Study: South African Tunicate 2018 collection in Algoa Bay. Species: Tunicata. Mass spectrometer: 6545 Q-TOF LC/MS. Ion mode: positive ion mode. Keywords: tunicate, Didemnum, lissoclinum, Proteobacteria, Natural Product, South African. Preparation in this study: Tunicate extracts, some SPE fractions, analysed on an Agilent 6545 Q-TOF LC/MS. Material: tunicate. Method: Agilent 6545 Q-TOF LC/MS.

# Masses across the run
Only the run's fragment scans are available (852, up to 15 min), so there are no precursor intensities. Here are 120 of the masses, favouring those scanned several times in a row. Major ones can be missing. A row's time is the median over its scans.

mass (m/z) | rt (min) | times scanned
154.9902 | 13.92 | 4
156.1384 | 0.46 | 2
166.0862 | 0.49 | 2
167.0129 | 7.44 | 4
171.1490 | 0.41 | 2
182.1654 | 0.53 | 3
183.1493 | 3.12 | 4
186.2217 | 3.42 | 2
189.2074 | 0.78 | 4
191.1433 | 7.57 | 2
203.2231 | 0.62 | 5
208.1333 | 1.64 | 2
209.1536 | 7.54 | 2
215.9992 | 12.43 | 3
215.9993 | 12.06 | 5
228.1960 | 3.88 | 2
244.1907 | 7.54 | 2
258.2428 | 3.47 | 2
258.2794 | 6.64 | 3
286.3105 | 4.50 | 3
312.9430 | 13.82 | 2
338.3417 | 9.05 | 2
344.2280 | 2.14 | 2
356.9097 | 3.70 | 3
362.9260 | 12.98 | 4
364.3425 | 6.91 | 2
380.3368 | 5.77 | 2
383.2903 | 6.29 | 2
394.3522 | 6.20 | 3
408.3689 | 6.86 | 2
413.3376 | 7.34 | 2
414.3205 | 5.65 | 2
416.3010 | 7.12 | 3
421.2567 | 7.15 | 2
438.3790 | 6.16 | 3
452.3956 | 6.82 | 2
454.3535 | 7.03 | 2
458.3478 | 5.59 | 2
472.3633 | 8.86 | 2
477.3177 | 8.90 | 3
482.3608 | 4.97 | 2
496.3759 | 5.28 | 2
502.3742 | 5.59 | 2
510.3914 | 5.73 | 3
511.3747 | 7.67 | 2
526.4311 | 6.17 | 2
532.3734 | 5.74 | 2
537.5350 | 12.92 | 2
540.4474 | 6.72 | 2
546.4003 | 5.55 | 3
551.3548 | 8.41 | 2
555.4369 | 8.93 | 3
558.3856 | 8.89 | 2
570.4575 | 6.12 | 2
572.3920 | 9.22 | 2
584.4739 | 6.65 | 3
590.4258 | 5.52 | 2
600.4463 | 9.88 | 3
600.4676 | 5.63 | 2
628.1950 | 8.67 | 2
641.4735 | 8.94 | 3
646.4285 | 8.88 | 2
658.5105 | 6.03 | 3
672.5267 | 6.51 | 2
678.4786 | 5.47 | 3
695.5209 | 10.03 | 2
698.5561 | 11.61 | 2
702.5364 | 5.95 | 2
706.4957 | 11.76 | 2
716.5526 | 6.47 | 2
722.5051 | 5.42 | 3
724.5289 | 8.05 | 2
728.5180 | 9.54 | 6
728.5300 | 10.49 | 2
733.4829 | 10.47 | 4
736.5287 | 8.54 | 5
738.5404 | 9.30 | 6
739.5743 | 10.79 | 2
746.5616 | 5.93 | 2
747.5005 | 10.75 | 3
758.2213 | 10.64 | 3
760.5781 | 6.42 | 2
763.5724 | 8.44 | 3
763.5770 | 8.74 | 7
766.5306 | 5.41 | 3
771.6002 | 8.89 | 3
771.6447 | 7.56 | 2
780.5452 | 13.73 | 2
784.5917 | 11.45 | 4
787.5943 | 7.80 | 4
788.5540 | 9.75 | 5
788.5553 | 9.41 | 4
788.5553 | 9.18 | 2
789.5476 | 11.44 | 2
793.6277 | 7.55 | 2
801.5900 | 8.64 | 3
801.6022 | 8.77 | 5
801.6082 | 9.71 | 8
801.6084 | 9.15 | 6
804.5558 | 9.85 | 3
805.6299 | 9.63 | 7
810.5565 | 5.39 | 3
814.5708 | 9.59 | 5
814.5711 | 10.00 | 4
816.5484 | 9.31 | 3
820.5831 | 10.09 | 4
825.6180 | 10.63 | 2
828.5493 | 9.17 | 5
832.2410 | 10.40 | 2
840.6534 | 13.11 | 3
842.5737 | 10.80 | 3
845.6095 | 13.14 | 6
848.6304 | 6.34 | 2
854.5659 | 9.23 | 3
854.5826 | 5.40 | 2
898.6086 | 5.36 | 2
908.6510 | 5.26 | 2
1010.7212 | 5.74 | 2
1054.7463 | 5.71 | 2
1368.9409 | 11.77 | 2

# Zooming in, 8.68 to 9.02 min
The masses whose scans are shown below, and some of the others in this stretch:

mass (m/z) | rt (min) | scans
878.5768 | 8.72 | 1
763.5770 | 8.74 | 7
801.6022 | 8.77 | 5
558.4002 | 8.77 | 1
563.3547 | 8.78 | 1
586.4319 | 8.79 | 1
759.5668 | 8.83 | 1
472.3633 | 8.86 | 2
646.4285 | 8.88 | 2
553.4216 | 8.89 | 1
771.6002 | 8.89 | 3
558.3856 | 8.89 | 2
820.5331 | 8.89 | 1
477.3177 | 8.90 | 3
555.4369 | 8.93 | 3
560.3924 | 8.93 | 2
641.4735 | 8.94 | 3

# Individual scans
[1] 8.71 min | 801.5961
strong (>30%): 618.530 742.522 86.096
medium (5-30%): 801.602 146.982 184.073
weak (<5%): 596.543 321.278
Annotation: Mass differences fit C3H9N to 742.522. Fragments with one fitting formula: 86.096 C5H12N+. Formula: undetermined. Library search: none.

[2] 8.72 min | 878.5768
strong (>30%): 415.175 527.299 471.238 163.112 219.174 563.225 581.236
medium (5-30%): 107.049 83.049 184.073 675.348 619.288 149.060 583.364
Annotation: C52H80NO10+; most likely C52H76O10 as [M+NH4]+. No structure assigned. Estimated probability 0.75. Likely class: Benzene and substituted derivatives.
Annotated peaks:
  583.364 = C35H51O7+
  581.236 = C32H37O10+
  527.299 = C31H43O7+
  471.238 = C27H35O7+
  415.175 = C23H27O7+
  219.174 = C15H23O+
  163.112 = C11H15O+
  149.060 = C9H9O2+
  107.049 = C7H7O+
  83.049 = C5H7O+

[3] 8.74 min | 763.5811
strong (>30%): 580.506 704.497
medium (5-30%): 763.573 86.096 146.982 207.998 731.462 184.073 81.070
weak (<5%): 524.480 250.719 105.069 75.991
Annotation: Fragments with one fitting formula: 86.096 C5H12N+, 81.070 C6H9+. Formula: undetermined. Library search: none.

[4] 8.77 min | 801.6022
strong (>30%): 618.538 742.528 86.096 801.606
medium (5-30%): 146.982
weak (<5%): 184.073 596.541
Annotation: Mass differences fit C3H9N to 742.528. Fragments with one fitting formula: 86.096 C5H12N+. Formula: undetermined. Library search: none.

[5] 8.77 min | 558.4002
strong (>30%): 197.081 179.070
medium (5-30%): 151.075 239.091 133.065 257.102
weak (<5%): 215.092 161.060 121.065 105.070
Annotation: C30H56NO8+; most likely C30H52O8 as [M+NH4]+. No structure assigned. Estimated probability 0.85.
Annotated peaks:
  257.102 = C12H17O6+
  239.091 = C12H15O5+
  215.092 = C10H15O5+
  197.081 = C10H13O4+
  179.070 = C10H11O3+
  151.075 = C9H11O2+
  133.065 = C9H9O+

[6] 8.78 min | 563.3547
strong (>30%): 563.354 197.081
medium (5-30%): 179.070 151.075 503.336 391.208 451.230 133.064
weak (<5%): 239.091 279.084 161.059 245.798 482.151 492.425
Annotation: Elutes with scan 5, and together they fit one molecule, C30H52O8, as [M+NH4]+ there and [M+Na]+ here. So this ion is probably C30H52NaO8+.
Annotated peaks:
  563.354 = precursor
  451.230 = C22H36NaO8+
  391.208 = C20H32NaO6+
  279.084 = C12H16NaO6+
  239.091 = C12H15O5+
  197.081 = C10H13O4+
  179.070 = C10H11O3+
  161.059 = C10H9O2+
  151.075 = C9H11O2+
  133.064 = C9H9O+

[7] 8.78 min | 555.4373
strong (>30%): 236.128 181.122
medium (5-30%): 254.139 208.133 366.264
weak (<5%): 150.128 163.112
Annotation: Candidate ion formulas, none certain: C31H59N2O6+ 0.81. Assuming C31H59N2O6+: assigned product ions: 366.264 C21H36NO4+, 254.139 C13H20NO4+, 236.128 C13H18NO3+, 208.133 C12H18NO2+, 181.122 C11H17O2+. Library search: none.

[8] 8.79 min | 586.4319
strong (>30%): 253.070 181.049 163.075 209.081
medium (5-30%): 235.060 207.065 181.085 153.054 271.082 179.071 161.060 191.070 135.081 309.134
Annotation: C32H60NO8+; most likely C32H56O8 as [M+NH4]+. No structure assigned. Estimated probability 0.77.
Annotated peaks:
  309.134 = C16H21O6+
  271.082 = C12H15O7+
  253.070 = C12H13O6+
  235.060 = C12H11O5+
  209.081 = C11H13O4+
  207.065 = C11H11O4+
  191.070 = C11H11O3+
  181.085 = C10H13O3+
  181.049 = C9H9O4+
  163.075 = C10H11O2+
  161.060 = C10H9O2+
  153.054 = C8H9O3+
  135.081 = C9H11O+

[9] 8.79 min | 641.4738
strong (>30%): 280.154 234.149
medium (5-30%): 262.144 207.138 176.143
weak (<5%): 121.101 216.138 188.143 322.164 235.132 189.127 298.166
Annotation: Best ion formula, uncertain: C35H65N2O8+. Estimated probability 0.68.
Annotated peaks:
  280.154 = C15H22NO4+
  262.144 = C15H20NO3+
  234.149 = C14H20NO2+
  216.138 = C14H18NO+
  207.138 = C13H19O2+
  176.143 = C12H18N+
  121.101 = C9H13+

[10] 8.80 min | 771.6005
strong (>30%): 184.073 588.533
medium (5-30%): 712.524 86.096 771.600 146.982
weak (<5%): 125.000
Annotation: Best ion formula, uncertain: C41H85N2NaO7P+. Estimated probability 0.72.
Annotated peaks:
  771.600 = precursor
  712.524 = C38H76NNaO7P+ loss of C3H9N
  146.982 = C2H5NaO4P+
  86.096 = C5H12N+

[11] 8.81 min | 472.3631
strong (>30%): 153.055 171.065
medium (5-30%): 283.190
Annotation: Best ion formula, uncertain: C26H50NO6+. Estimated probability 0.56.
Annotated peaks:
  283.190 = C16H27O4+
  171.065 = C8H11O4+
  153.055 = C8H9O3+

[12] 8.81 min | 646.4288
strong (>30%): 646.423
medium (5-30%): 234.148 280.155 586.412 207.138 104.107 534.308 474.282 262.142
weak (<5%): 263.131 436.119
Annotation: Fragments with one fitting formula: 104.107 C5H14NO+. Commonly read as 104.107 (choline), though other structures fit. Candidate ion formulas, none certain: C35H61NNaO8+ 0.33. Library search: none.

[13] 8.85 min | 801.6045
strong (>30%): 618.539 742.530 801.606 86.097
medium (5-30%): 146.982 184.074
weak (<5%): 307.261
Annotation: Mass differences fit C3H9N to 742.530. Fragments with one fitting formula: 86.097 C5H12N+. Formula: undetermined. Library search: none.

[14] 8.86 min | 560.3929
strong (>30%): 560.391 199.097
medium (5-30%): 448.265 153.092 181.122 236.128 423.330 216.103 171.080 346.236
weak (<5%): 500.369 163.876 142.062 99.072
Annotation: Best ion formula, uncertain: C31H55NNaO6+. This ion alone may not settle the call. Estimated probability 0.77.
Annotated peaks:
  560.391 = precursor
  500.369 = C29H51NNaO4+ loss of C2H4O2
  448.265 = C23H39NNaO6+
  236.128 = C13H18NO3+
  199.097 = C10H15O4+
  181.122 = C11H17O2+
  171.080 = C12H11O+
  153.092 = C9H13O2+
  142.062 = C8H9NNa+

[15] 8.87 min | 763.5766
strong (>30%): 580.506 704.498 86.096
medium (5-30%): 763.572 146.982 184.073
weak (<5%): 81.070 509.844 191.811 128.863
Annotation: A weak lead: SM 37:3;O2, C42H81N2O6P, [M+Na]+. A better scan would help confirm this. Estimated probability 0.61.
Annotated peaks:
  763.572 = precursor
  704.498 = C39H72NNaO6P+ loss of C3H9N
  146.982 = C2H5NaO4P+
  86.096 = C5H12N+
  81.070 = C6H9+

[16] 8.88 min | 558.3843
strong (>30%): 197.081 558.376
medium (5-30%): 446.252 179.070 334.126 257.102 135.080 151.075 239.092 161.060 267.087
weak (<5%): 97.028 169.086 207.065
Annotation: Fragments with one fitting formula: 135.080 C9H11O+. Candidate ion formulas, none certain: C26H56NO11+ 0.29. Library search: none.

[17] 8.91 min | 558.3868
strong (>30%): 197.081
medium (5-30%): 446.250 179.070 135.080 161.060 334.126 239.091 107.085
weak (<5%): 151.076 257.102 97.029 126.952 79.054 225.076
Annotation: Fragments with one fitting formula: 135.080 C9H11O+, 107.085 C8H11+. Formula: undetermined. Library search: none.

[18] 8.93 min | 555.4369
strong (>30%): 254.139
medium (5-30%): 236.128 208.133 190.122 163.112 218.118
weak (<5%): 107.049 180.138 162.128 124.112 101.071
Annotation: Best ion formula, uncertain: C31H59N2O6+. Estimated probability 0.57.
Annotated peaks:
  254.139 = C13H20NO4+
  236.128 = C13H18NO3+
  218.118 = C13H16NO2+
  208.133 = C12H18NO2+
  190.122 = C12H16NO+
  163.112 = C11H15O+
  107.049 = C7H7O+

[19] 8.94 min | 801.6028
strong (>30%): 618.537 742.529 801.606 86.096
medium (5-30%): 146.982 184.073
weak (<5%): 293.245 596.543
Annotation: Mass differences fit C3H9N to 742.529. Fragments with one fitting formula: 86.096 C5H12N+. Formula: undetermined. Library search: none.

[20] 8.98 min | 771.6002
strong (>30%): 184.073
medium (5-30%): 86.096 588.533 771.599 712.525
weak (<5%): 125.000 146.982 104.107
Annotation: Best ion formula, uncertain: C41H85N2NaO7P+. Estimated probability 0.72.
Annotated peaks:
  771.599 = precursor
  712.525 = C38H76NNaO7P+ loss of C3H9N
  146.982 = C2H5NaO4P+
  86.096 = C5H12N+

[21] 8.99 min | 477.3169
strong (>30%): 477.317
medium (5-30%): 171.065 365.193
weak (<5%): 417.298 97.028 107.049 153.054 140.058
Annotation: C26H46NaO6+; most likely C26H46O6 as [M+Na]+. No structure assigned. Estimated probability 0.84.
Ranked candidates for C26H46O6 [M+Na]+:
  CCCCC(CC)COC(=O)C1CCC(OC(C)=O)CC1C(=O)OCC(CC)CCCC (in silico) 6%
  CCCCC(CC)COC(=O)C1CC(OC(C)=O)CC(C(=O)OCC(CC)CCCC)C1 (in silico) 4%
  not listed 90%
Annotated peaks:
  477.317 = precursor
  417.298 = C24H42NaO4+ loss of C2H4O2
  365.193 = C18H30NaO6+
  171.065 = C8H11O4+
  153.054 = C8H9O3+
  107.049 = C7H7O+
  97.028 = C5H5O2+

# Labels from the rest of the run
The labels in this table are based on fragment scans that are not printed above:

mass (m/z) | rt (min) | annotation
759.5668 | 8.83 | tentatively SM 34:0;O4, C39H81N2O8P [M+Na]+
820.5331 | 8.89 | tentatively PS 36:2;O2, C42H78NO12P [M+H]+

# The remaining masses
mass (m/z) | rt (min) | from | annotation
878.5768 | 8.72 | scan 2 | probably C52H76O10 [M+NH4]+
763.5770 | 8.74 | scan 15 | tentatively SM 37:3;O2, C42H81N2O6P [M+Na]+
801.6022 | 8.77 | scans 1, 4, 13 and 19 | unlabelled
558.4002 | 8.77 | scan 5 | probably C30H52O8 [M+NH4]+
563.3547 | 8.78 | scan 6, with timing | probably [M+Na]+ of the molecule that gives 558.4002 (C30H52O8)
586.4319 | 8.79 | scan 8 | probably C32H56O8 [M+NH4]+
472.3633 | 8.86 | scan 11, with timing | probably [M+NH4]+ of the molecule that gives 477.3177 (C26H46O6)
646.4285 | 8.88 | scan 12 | unlabelled
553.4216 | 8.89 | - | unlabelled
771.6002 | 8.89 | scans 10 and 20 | tentatively C41H85N2NaO7P+
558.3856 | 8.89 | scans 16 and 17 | unlabelled
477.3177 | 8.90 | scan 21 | probably C26H46O6 [M+Na]+
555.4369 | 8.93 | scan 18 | tentatively C31H59N2O6+
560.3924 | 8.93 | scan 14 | tentatively C31H55NNaO6+
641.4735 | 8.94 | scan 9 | tentatively C35H65N2O8+

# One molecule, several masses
- At 8.77 min, 2 masses probably come from one molecule, C30H52O8: 558.4002 [M+NH4]+ and 563.3547 [M+Na]+.
- At 8.90 min, 2 masses probably come from one molecule, C26H46O6: 477.3177 [M+Na]+ and 472.3633 [M+NH4]+.